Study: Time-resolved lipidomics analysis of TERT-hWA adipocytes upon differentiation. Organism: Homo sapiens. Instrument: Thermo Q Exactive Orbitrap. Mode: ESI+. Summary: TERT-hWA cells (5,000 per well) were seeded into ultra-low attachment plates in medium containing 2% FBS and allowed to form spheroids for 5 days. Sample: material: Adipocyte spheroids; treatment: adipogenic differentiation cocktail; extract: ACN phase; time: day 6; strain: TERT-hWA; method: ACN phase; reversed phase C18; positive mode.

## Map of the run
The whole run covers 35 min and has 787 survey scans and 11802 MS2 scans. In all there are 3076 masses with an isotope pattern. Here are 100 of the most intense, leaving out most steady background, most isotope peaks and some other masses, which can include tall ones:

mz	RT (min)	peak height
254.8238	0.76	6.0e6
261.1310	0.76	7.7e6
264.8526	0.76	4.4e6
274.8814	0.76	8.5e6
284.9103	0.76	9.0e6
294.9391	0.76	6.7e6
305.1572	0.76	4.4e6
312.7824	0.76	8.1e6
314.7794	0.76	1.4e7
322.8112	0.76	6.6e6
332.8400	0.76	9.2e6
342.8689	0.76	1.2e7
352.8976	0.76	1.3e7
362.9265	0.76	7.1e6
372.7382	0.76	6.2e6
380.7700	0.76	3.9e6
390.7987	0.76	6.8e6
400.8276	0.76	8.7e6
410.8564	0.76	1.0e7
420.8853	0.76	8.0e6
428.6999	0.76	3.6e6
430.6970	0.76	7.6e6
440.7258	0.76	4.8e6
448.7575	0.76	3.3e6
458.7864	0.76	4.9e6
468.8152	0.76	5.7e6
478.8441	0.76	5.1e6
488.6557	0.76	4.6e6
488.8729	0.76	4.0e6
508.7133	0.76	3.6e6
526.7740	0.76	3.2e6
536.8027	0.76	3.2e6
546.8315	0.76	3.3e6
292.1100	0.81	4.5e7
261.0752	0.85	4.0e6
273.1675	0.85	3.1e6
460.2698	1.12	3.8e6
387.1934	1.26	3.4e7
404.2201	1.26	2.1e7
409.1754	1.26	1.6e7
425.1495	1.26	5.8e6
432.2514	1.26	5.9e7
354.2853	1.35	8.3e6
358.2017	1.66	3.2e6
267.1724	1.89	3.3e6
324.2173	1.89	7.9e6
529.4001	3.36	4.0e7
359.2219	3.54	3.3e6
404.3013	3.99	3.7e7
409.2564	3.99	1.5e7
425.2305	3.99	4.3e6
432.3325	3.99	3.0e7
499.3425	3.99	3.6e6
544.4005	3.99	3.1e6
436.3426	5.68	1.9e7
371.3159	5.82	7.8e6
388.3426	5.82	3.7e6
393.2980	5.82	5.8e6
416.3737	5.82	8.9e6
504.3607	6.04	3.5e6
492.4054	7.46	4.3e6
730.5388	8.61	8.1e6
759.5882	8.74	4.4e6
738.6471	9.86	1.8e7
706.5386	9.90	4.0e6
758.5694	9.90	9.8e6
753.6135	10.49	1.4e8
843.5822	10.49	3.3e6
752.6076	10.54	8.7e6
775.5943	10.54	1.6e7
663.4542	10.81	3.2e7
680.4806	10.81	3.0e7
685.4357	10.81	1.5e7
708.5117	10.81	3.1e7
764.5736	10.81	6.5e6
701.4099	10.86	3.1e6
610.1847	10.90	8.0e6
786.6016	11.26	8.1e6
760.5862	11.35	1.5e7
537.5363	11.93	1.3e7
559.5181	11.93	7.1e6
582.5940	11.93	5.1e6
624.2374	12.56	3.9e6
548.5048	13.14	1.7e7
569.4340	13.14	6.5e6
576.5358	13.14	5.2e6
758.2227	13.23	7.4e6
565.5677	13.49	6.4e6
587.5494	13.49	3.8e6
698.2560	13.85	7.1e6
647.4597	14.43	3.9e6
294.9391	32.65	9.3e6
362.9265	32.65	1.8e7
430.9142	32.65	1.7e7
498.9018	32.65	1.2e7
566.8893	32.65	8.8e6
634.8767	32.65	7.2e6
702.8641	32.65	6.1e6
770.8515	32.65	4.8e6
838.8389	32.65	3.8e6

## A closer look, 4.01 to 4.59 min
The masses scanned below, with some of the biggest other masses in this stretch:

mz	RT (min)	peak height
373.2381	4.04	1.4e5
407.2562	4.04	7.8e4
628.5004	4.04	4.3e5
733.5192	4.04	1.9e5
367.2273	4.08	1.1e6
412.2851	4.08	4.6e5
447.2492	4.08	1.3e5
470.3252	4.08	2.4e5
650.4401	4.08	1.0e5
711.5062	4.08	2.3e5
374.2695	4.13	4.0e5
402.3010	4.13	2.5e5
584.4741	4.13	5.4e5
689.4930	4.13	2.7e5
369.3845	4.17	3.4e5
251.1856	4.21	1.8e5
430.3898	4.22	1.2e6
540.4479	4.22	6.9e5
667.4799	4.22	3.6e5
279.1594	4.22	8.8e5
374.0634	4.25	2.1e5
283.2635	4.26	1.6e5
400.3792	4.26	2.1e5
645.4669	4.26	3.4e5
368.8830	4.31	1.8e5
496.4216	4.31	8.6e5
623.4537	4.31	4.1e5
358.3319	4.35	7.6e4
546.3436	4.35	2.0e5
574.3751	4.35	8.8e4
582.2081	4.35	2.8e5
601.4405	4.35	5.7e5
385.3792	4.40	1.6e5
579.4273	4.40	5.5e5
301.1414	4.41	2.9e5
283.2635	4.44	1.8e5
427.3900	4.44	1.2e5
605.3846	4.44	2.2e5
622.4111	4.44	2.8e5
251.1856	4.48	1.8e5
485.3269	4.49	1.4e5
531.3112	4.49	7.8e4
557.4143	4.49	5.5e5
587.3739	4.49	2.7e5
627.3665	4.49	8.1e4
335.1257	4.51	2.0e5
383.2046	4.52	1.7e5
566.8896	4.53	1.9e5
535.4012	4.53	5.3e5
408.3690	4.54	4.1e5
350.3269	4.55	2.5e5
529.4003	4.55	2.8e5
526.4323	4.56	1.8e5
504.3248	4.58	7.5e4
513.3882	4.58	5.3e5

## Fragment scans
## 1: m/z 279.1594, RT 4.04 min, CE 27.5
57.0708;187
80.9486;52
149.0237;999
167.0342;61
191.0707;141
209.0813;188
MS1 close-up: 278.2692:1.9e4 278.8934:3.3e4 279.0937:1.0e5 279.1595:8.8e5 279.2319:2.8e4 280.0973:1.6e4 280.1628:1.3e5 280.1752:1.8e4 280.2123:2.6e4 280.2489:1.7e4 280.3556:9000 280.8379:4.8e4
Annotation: C16H23O4+; most likely C16H22O4 as [M+H]+. No structure assigned. Likely class: Benzene and substituted derivatives.
Ranked candidates for C16H22O4 [M+H]+: 2-O-pentan-2-yl 1-O-propyl benzene-1,2-dicarboxylate, CCCOC(=O)c1ccccc1C(=O)OC(C)CCC, p=6% | Dibutyl phthalate, CCCCOC(=O)c1ccccc1C(=O)OCCCC, p=4% | Diisobutyl phthalate, CC(C)COC(=O)c1ccccc1C(=O)OCC(C)C, p=3% | other, p=87%
Assigned peaks: m/z 57.0708 C4H9+ | m/z 149.0237 C8H5O3+ | m/z 167.0342 C8H7O4+ | m/z 191.0707 C11H11O3+ | m/z 209.0813 C11H13O4+

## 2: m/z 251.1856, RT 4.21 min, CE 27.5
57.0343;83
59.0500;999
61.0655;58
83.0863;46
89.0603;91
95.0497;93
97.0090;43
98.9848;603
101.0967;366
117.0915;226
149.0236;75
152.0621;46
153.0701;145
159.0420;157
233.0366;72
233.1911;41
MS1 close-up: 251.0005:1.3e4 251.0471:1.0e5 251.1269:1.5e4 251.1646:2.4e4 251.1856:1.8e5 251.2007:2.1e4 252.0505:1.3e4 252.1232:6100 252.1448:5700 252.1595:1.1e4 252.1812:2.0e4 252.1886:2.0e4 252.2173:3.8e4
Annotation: C12H27O5+; most likely C12H26O5 as [M+H]+. No structure assigned. Likely class: Organooxygen compounds.
Ranked candidates for C12H26O5 [M+H]+: Tetrapropylene glycol, CC(O)COC(C)COC(C)COC(C)CO, p=31% | 1-[2-[2-(2-hydroxypropoxy)propoxy]propoxy]propan-2-ol, CC(O)COCC(C)OCC(C)OCC(C)O, p=6% | 3-[3-[3-(3-hydroxypropoxy)propoxy]propoxy]propan-1-ol, OCCCOCCCOCCCOCCCO, p=5% | CC(O)COC(C)COCC(C)OCC(C)O, p=3% | other, p=55%
Assigned peaks: m/z 57.0343 C3H5O+ | m/z 59.0500 C3H7O+ | m/z 61.0655 C3H9O+ | m/z 83.0863 C6H11+ | m/z 89.0603 C4H9O2+ | m/z 95.0497 C6H7O+ | m/z 101.0967 C6H13O+ | m/z 117.0915 C6H13O2+

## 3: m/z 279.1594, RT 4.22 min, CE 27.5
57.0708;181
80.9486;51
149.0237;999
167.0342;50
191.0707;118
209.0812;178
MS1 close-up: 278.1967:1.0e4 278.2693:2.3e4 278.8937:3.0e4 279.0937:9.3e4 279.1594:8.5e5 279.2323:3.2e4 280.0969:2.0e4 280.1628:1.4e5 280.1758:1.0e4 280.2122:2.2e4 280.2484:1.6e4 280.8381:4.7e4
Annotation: C16H23O4+; most likely C16H22O4 as [M+H]+. No structure assigned. Likely class: Benzene and substituted derivatives.
Ranked candidates for C16H22O4 [M+H]+: 2-O-pentan-2-yl 1-O-propyl benzene-1,2-dicarboxylate, CCCOC(=O)c1ccccc1C(=O)OC(C)CCC, p=6% | Dibutyl phthalate, CCCCOC(=O)c1ccccc1C(=O)OCCCC, p=4% | Diisobutyl phthalate, CC(C)COC(=O)c1ccccc1C(=O)OCC(C)C, p=3% | other, p=87%
Assigned peaks: m/z 57.0708 C4H9+ | m/z 149.0237 C8H5O3+ | m/z 167.0342 C8H7O4+ | m/z 191.0707 C11H11O3+ | m/z 209.0812 C11H13O4+

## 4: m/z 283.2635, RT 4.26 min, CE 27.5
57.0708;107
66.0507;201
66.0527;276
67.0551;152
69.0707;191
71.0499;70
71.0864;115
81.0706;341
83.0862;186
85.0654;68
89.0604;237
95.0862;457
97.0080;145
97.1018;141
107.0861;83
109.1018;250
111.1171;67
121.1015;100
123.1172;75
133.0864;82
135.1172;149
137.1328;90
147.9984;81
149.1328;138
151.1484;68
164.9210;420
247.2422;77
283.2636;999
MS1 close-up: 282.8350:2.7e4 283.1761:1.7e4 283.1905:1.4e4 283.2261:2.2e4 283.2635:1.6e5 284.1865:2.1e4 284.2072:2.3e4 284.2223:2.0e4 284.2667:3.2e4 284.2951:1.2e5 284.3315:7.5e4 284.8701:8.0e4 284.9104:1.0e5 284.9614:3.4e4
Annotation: C18H35O2+; most likely C18H34O2 as [M+H]+. No structure assigned.
Assigned peaks: m/z 57.0708 C4H9+ | m/z 67.0551 C5H7+ | m/z 69.0707 C5H9+ | m/z 71.0499 C4H7O+ | m/z 71.0864 C5H11+ | m/z 81.0706 C6H9+ | m/z 83.0862 C6H11+ | m/z 85.0654 C5H9O+ | m/z 95.0862 C7H11+ | m/z 97.1018 C7H13+ | m/z 107.0861 C8H11+ | m/z 109.1018 C8H13+ | m/z 111.1171 C8H15+ | m/z 121.1015 C9H13+ | m/z 123.1172 C9H15+ | m/z 135.1172 C10H15+ | m/z 137.1328 C10H17+ | m/z 149.1328 C11H17+ | m/z 151.1484 C11H19+ | m/z 247.2422 C18H31+ | m/z 283.2636 C18H35O2+ (precursor)

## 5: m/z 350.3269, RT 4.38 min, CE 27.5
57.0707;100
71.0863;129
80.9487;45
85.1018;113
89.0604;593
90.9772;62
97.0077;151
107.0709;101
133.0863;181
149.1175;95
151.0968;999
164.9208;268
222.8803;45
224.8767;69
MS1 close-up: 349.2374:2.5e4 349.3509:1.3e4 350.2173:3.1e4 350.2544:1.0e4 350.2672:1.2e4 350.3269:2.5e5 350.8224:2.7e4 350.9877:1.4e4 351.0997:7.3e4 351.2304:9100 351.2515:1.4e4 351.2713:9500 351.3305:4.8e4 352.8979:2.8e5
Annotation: C19H44NO4+; most likely C19H40O4 as [M+NH4]+. No structure assigned. Likely class: Organooxygen compounds.
Ranked candidates for C19H40O4 [M+NH4]+: 2-[2-(2-tridecoxyethoxy)ethoxy]ethanol, CCCCCCCCCCCCCOCCOCCOCCO, p=49% | 2-[2-(2-tridecan-2-yloxyethoxy)ethoxy]ethanol, CCCCCCCCCCCC(C)OCCOCCOCCO, p=5% | other, p=46%
Assigned peaks: m/z 57.0707 C4H9+ | m/z 71.0863 C5H11+ | m/z 85.1018 C6H13+ | m/z 107.0709 C4H11O3+ | m/z 149.1175 C7H17O3+ | m/z 151.0968 C6H15O4+

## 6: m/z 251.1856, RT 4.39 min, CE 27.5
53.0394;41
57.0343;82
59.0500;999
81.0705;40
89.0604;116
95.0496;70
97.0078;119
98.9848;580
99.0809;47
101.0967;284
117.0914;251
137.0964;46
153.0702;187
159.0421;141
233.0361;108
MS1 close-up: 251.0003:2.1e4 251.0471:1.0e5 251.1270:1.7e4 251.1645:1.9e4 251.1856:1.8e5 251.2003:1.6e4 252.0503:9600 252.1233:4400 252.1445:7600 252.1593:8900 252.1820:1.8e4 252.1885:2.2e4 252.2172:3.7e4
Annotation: C12H27O5+; most likely C12H26O5 as [M+H]+. No structure assigned. Likely class: Organooxygen compounds.
Ranked candidates for C12H26O5 [M+H]+: Tetrapropylene glycol, CC(O)COC(C)COC(C)COC(C)CO, p=31% | 1-[2-[2-(2-hydroxypropoxy)propoxy]propoxy]propan-2-ol, CC(O)COCC(C)OCC(C)OCC(C)O, p=6% | 3-[3-[3-(3-hydroxypropoxy)propoxy]propoxy]propan-1-ol, OCCCOCCCOCCCOCCCO, p=5% | CC(O)COC(C)COCC(C)OCC(C)O, p=3% | other, p=55%
Assigned peaks: m/z 53.0394 C4H5+ | m/z 57.0343 C3H5O+ | m/z 59.0500 C3H7O+ | m/z 81.0705 C6H9+ | m/z 89.0604 C4H9O2+ | m/z 95.0496 C6H7O+ | m/z 99.0809 C6H11O+ | m/z 101.0967 C6H13O+ | m/z 117.0914 C6H13O2+ | m/z 137.0964 C9H13O+

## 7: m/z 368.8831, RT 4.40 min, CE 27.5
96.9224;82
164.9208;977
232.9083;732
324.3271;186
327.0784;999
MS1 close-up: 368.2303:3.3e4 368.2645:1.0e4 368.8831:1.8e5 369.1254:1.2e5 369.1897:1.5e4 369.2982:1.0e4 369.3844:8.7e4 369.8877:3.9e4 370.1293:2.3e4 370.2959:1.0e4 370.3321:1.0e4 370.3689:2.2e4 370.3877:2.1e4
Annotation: Likely inorganic or metal-containing ion. The spectrum may be mixed.

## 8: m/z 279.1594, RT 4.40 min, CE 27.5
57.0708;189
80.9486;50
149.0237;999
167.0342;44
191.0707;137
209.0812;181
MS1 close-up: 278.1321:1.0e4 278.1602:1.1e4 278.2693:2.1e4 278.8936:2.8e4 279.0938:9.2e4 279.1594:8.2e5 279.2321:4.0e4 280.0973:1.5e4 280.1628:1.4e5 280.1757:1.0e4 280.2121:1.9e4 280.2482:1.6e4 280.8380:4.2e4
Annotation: C16H23O4+; most likely C16H22O4 as [M+H]+. No structure assigned. Likely class: Benzene and substituted derivatives.
Ranked candidates for C16H22O4 [M+H]+: 2-O-pentan-2-yl 1-O-propyl benzene-1,2-dicarboxylate, CCCOC(=O)c1ccccc1C(=O)OC(C)CCC, p=6% | Dibutyl phthalate, CCCCOC(=O)c1ccccc1C(=O)OCCCC, p=4% | Diisobutyl phthalate, CC(C)COC(=O)c1ccccc1C(=O)OCC(C)C, p=3% | other, p=87%
Assigned peaks: m/z 57.0708 C4H9+ | m/z 149.0237 C8H5O3+ | m/z 167.0342 C8H7O4+ | m/z 191.0707 C11H11O3+ | m/z 209.0812 C11H13O4+

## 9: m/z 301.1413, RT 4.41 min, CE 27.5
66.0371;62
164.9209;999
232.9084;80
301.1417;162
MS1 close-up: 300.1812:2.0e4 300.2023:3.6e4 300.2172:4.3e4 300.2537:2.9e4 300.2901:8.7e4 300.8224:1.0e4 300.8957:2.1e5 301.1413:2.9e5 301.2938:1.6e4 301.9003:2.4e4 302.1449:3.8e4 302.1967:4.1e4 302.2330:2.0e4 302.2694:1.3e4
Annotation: The ion is C16H22NaO4+. Another ion of the same compound would help confirm this. Much of the strong signal is not assigned to this ion.

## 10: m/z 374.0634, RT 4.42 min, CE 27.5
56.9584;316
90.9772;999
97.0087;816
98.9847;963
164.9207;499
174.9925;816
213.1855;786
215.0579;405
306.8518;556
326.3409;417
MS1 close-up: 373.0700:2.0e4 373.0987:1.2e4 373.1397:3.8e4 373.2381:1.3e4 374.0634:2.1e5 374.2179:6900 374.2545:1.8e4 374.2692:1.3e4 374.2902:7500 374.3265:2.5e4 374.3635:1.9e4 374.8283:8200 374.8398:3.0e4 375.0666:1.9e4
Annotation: Likely inorganic or metal-containing ion. This scan alone may not settle the call.

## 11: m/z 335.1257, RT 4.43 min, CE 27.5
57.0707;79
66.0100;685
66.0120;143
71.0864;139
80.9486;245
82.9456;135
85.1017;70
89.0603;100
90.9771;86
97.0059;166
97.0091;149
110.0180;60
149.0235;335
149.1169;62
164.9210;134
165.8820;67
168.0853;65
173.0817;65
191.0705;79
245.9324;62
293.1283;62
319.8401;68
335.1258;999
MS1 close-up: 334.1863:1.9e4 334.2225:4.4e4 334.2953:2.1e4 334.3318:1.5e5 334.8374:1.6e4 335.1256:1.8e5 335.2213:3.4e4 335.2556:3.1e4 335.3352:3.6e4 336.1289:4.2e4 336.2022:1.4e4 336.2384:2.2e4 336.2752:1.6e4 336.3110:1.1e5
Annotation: [M+Na]+ of C19H20O4; probably Benzyl butyl phthalate, CCCCOC(=O)c1ccccc1C(=O)OCc1ccccc1 or a near isomer. Likely class: Benzene and substituted derivatives. Another ion of the same compound would help confirm this.
Assigned peaks: m/z 57.0707 C4H9+ | m/z 66.0100 C4H2O+• | m/z 71.0864 C5H11+ | m/z 85.1017 C6H13+ | m/z 149.0235 C8H5O3+ | m/z 173.0817 C8H13O4+ | m/z 191.0705 C11H11O3+ | m/z 335.1258 C19H20NaO4+ (precursor)

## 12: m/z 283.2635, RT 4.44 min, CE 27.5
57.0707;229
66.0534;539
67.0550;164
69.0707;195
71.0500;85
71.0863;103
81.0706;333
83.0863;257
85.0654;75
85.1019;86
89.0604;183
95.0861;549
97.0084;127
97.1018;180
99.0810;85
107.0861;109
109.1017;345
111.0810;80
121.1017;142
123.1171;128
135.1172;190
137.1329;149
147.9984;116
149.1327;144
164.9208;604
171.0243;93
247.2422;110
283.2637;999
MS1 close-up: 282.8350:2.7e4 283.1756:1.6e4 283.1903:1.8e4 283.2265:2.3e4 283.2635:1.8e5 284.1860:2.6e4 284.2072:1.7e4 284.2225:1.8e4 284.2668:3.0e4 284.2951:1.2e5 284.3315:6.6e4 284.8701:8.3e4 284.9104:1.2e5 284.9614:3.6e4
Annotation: C18H35O2+; most likely C18H34O2 as [M+H]+. No structure assigned.
Assigned peaks: m/z 57.0707 C4H9+ | m/z 69.0707 C5H9+ | m/z 71.0500 C4H7O+ | m/z 71.0863 C5H11+ | m/z 81.0706 C6H9+ | m/z 83.0863 C6H11+ | m/z 85.0654 C5H9O+ | m/z 85.1019 C6H13+ | m/z 95.0861 C7H11+ | m/z 97.1018 C7H13+ | m/z 99.0810 C6H11O+ | m/z 107.0861 C8H11+ | m/z 109.1017 C8H13+ | m/z 111.0810 C7H11O+ | m/z 121.1017 C9H13+ | m/z 123.1171 C9H15+ | m/z 135.1172 C10H15+ | m/z 137.1329 C10H17+ | m/z 149.1327 C11H17+ | m/z 247.2422 C18H31+ | m/z 283.2637 C18H35O2+ (precursor)

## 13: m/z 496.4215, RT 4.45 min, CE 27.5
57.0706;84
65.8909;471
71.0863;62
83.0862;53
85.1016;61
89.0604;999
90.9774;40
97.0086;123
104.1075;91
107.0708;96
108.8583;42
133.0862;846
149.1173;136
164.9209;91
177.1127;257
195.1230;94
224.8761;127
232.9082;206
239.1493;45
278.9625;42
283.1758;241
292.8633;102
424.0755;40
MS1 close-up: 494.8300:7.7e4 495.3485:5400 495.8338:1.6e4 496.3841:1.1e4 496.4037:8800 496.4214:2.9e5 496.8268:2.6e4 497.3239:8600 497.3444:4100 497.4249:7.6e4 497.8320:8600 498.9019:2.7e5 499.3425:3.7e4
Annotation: C26H58NO7+; most likely C26H54O7 as [M+NH4]+. No structure assigned.
Assigned peaks: m/z 57.0706 C4H9+ | m/z 71.0863 C5H11+ | m/z 83.0862 C6H11+ | m/z 85.1016 C6H13+ | m/z 107.0708 C4H11O3+ | m/z 149.1173 C7H17O3+ | m/z 195.1230 C8H19O5+ | m/z 239.1493 C10H23O6+ | m/z 283.1758 C12H27O7+

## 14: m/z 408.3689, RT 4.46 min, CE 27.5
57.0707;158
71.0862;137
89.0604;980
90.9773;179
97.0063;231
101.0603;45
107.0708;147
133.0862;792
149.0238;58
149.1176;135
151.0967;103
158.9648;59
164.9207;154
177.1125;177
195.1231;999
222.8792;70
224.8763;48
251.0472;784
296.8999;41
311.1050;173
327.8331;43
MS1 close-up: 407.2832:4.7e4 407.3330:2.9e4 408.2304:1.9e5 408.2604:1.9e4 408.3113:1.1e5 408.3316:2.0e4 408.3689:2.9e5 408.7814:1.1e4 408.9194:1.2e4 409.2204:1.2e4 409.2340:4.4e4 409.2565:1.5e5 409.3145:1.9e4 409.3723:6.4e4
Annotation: Ion formula probably C22H50NO5+. The spectrum may be mixed.
Ranked candidates for C22H46O5 [M+NH4]+: 2-[2-[2-(2-tetradecoxyethoxy)ethoxy]ethoxy]ethanol, CCCCCCCCCCCCCCOCCOCCOCCOCCO, p=39% | CCCCCCCCCCCCC(C)OCCOCCOCCOCCO (in silico), p=3% | other, p=58%
Assigned peaks: m/z 57.0707 C4H9+ | m/z 71.0862 C5H11+ | m/z 101.0603 C5H9O2+ | m/z 107.0708 C4H11O3+ | m/z 149.1176 C7H17O3+ | m/z 151.0967 C6H15O4+ | m/z 195.1231 C8H19O5+

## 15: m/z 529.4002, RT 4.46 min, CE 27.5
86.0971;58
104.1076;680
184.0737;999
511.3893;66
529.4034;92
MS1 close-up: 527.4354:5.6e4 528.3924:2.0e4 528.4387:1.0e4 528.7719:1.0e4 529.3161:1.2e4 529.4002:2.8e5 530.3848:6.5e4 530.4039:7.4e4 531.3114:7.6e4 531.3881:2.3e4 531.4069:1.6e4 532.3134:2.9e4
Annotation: Tentative formulas, best first: C32H53N2O4+, score 0.91. Top candidate: [M+H]+ of C32H52N2O4. Assuming C32H53N2O4+: fragment formulas: 511.3893 C32H51N2O3+, 104.1076 C5H14NO+, 86.0971 C5H12N+. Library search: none.

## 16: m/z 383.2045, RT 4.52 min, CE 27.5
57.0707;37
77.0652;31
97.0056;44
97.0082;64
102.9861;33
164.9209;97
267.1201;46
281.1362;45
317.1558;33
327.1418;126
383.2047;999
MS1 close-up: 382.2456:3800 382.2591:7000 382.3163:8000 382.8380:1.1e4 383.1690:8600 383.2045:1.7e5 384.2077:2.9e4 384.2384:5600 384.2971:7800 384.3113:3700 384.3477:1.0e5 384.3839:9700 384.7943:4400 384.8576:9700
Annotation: [M+Na]+ of C18H32O7; a weak lead is Tributyl citrate, CCCCOC(=O)CC(O)(CC(=O)OCCCC)C(=O)OCCCC or something close to it.
Ranked candidates for C18H32O7 [M+Na]+: Tributyl citrate, CCCCOC(=O)CC(O)(CC(=O)OCCCC)C(=O)OCCCC, p=23% | tris(2-methylpropyl) 2-hydroxypropane-1,2,3-tricarboxylate, CC(C)COC(=O)CC(O)(CC(=O)OCC(C)C)C(=O)OCC(C)C, p=17% | dibutyl 2-(1-butylperoxyethenyl)-2-hydroxybutanedioate, C=C(OOCCCC)C(O)(CC(=O)OCCCC)C(=O)OCCCC, p=4% | other, p=56%
Assigned peaks: m/z 57.0707 C4H9+ | m/z 267.1201 C12H20NaO5+ | m/z 281.1362 C13H22NaO5+ | m/z 327.1418 C14H24NaO7+ | m/z 383.2047 C18H32NaO7+ (precursor)

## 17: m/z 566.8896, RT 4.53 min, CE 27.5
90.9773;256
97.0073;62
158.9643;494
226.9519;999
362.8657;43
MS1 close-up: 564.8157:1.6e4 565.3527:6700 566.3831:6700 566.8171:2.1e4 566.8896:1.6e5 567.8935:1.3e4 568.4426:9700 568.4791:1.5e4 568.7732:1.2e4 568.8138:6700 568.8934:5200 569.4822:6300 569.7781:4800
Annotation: Likely salt cluster ion.

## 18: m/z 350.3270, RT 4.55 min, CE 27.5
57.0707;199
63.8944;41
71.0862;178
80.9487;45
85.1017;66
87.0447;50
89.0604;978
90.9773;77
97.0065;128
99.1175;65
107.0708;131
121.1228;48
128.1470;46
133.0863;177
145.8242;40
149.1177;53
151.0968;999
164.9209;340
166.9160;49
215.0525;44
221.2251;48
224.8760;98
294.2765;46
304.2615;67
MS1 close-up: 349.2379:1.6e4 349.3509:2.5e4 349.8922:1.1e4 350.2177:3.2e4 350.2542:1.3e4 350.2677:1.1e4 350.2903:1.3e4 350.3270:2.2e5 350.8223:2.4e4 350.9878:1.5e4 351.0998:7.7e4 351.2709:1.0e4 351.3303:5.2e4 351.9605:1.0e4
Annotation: C19H44NO4+; most likely C19H40O4 as [M+NH4]+. No structure assigned. Likely class: Organooxygen compounds.
Ranked candidates for C19H40O4 [M+NH4]+: 2-[2-(2-tridecoxyethoxy)ethoxy]ethanol, CCCCCCCCCCCCCOCCOCCOCCO, p=49% | 2-[2-(2-tridecan-2-yloxyethoxy)ethoxy]ethanol, CCCCCCCCCCCC(C)OCCOCCOCCO, p=5% | other, p=46%
Assigned peaks: m/z 57.0707 C4H9+ | m/z 71.0862 C5H11+ | m/z 85.1017 C6H13+ | m/z 87.0447 C4H7O2+ | m/z 99.1175 C7H15+ | m/z 107.0708 C4H11O3+ | m/z 149.1177 C7H17O3+ | m/z 151.0968 C6H15O4+

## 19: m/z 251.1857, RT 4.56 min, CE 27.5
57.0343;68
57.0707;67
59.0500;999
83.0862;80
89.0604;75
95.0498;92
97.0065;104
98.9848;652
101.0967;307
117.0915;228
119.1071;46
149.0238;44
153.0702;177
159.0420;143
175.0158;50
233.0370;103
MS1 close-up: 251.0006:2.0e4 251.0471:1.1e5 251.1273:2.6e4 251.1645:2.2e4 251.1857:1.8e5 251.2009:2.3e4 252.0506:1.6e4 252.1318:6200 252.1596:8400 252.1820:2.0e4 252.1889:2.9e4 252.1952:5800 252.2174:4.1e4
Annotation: C12H27O5+; most likely C12H26O5 as [M+H]+. No structure assigned. Likely class: Organooxygen compounds.
Ranked candidates for C12H26O5 [M+H]+: Tetrapropylene glycol, CC(O)COC(C)COC(C)COC(C)CO, p=31% | 1-[2-[2-(2-hydroxypropoxy)propoxy]propoxy]propan-2-ol, CC(O)COCC(C)OCC(C)OCC(C)O, p=6% | 3-[3-[3-(3-hydroxypropoxy)propoxy]propoxy]propan-1-ol, OCCCOCCCOCCCOCCCO, p=5% | CC(O)COC(C)COCC(C)OCC(C)O, p=3% | other, p=55%
Assigned peaks: m/z 57.0343 C3H5O+ | m/z 57.0707 C4H9+ | m/z 59.0500 C3H7O+ | m/z 83.0862 C6H11+ | m/z 89.0604 C4H9O2+ | m/z 95.0498 C6H7O+ | m/z 101.0967 C6H13O+ | m/z 117.0915 C6H13O2+ | m/z 119.1071 C6H15O2+

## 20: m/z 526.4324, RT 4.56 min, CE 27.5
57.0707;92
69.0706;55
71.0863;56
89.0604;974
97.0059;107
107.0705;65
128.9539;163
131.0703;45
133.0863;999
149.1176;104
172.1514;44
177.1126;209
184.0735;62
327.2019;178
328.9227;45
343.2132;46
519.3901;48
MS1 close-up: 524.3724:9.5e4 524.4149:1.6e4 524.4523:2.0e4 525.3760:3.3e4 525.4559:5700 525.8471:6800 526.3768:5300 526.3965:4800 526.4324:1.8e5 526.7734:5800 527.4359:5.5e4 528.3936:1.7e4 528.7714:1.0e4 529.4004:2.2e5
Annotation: C27H60NO8+; most likely C27H56O8 as [M+NH4]+. No structure assigned. Likely class: Organooxygen compounds.
Ranked candidates for C27H56O8 [M+NH4]+: CCCCCCCCCCCCCOCCOCCOCCOCCOCCOCCOCCO, p=27% | CC(C)CCCCCCCCCCOCCOCCOCCOCCOCCOCCOCCO, p=7% | CCCCCCCCCCCC(C)OCCOCCOCCOCCOCCOCCOCCO (in silico), p=4% | other, p=62%
Assigned peaks: m/z 57.0707 C4H9+ | m/z 69.0706 C5H9+ | m/z 71.0863 C5H11+ | m/z 107.0705 C4H11O3+ | m/z 131.0703 C6H11O3+ | m/z 149.1176 C7H17O3+ | m/z 327.2019 C14H31O8+

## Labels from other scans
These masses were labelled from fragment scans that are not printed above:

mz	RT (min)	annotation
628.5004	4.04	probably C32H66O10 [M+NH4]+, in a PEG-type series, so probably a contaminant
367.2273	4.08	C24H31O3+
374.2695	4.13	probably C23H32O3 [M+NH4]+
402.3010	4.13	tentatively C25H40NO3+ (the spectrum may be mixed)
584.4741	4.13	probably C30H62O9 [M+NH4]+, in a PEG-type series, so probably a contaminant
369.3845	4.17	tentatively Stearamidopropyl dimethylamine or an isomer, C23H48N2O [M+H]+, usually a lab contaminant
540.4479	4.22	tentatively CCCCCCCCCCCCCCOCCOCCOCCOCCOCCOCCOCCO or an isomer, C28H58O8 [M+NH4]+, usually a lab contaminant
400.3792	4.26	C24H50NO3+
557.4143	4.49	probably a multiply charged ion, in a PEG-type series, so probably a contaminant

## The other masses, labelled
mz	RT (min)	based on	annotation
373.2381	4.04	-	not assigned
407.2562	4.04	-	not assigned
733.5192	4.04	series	likely a PEG-type polymer or detergent, in a series 44.026 Da apart in neutral mass
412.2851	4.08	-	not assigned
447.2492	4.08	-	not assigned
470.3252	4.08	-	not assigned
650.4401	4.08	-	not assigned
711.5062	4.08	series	likely a PEG-type polymer or detergent, in a series 44.026 Da apart in neutral mass
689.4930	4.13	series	likely a PEG-type polymer or detergent, in a series 44.026 Da apart in neutral mass
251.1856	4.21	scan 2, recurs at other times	probably C12H26O5 [M+H]+ (perhaps background, or a peak's tail)
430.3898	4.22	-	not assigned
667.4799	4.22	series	likely a PEG-type polymer or detergent, in a series 44.026 Da apart in neutral mass
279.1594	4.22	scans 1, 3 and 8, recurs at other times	probably C16H22O4 [M+H]+ (perhaps background, or a peak's tail)
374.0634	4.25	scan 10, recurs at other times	probably an inorganic or metal-containing ion (perhaps background, or a peak's tail)
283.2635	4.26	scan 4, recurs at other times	probably C18H34O2 [M+H]+ (perhaps background, or a peak's tail)
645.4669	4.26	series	likely a PEG-type polymer or detergent, in a series 44.026 Da apart in neutral mass
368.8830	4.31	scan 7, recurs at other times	probably an inorganic or metal-containing ion (perhaps background, or a peak's tail)
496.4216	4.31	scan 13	probably C26H54O7 [M+NH4]+, in a PEG-type series, so probably a contaminant
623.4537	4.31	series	likely a PEG-type polymer or detergent, in a series 44.026 Da apart in neutral mass
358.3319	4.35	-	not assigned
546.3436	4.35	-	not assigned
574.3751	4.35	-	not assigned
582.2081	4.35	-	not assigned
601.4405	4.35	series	likely a PEG-type polymer or detergent, in a series 44.026 Da apart in neutral mass
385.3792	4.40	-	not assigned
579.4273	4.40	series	likely a PEG-type polymer or detergent, in a series 44.026 Da apart in neutral mass
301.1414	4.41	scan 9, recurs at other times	probably C16H22NaO4+ (the spectrum may be mixed) (perhaps background, or a peak's tail)
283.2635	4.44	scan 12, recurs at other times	probably C18H34O2 [M+H]+ (perhaps background, or a peak's tail)
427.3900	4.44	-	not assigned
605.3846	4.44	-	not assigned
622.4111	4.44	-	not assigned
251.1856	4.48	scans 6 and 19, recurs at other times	probably C12H26O5 [M+H]+ (perhaps background, or a peak's tail)
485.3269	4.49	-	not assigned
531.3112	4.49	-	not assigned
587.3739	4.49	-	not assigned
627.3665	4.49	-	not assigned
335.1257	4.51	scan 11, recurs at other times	likely Benzyl butyl phthalate or an isomer, C19H20O4 [M+Na]+, usually a lab contaminant (perhaps background, or a peak's tail)
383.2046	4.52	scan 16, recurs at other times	tentatively Tributyl citrate or an isomer, C18H32O7 [M+Na]+, usually a lab contaminant (perhaps background, or a peak's tail)
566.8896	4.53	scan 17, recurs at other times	probably a salt cluster ion (perhaps background, or a peak's tail)
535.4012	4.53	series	likely a PEG-type polymer or detergent, in a series 44.026 Da apart in neutral mass
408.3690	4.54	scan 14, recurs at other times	tentatively C22H50NO5+ (the spectrum may be mixed) (perhaps background, or a peak's tail)
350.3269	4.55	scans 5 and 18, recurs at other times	probably C19H40O4 [M+NH4]+ (perhaps background, or a peak's tail)
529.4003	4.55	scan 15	not assigned
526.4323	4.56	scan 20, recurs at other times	probably C27H56O8 [M+NH4]+ (perhaps background, or a peak's tail)
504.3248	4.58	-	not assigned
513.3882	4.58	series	likely a PEG-type polymer or detergent, in a series 44.026 Da apart in neutral mass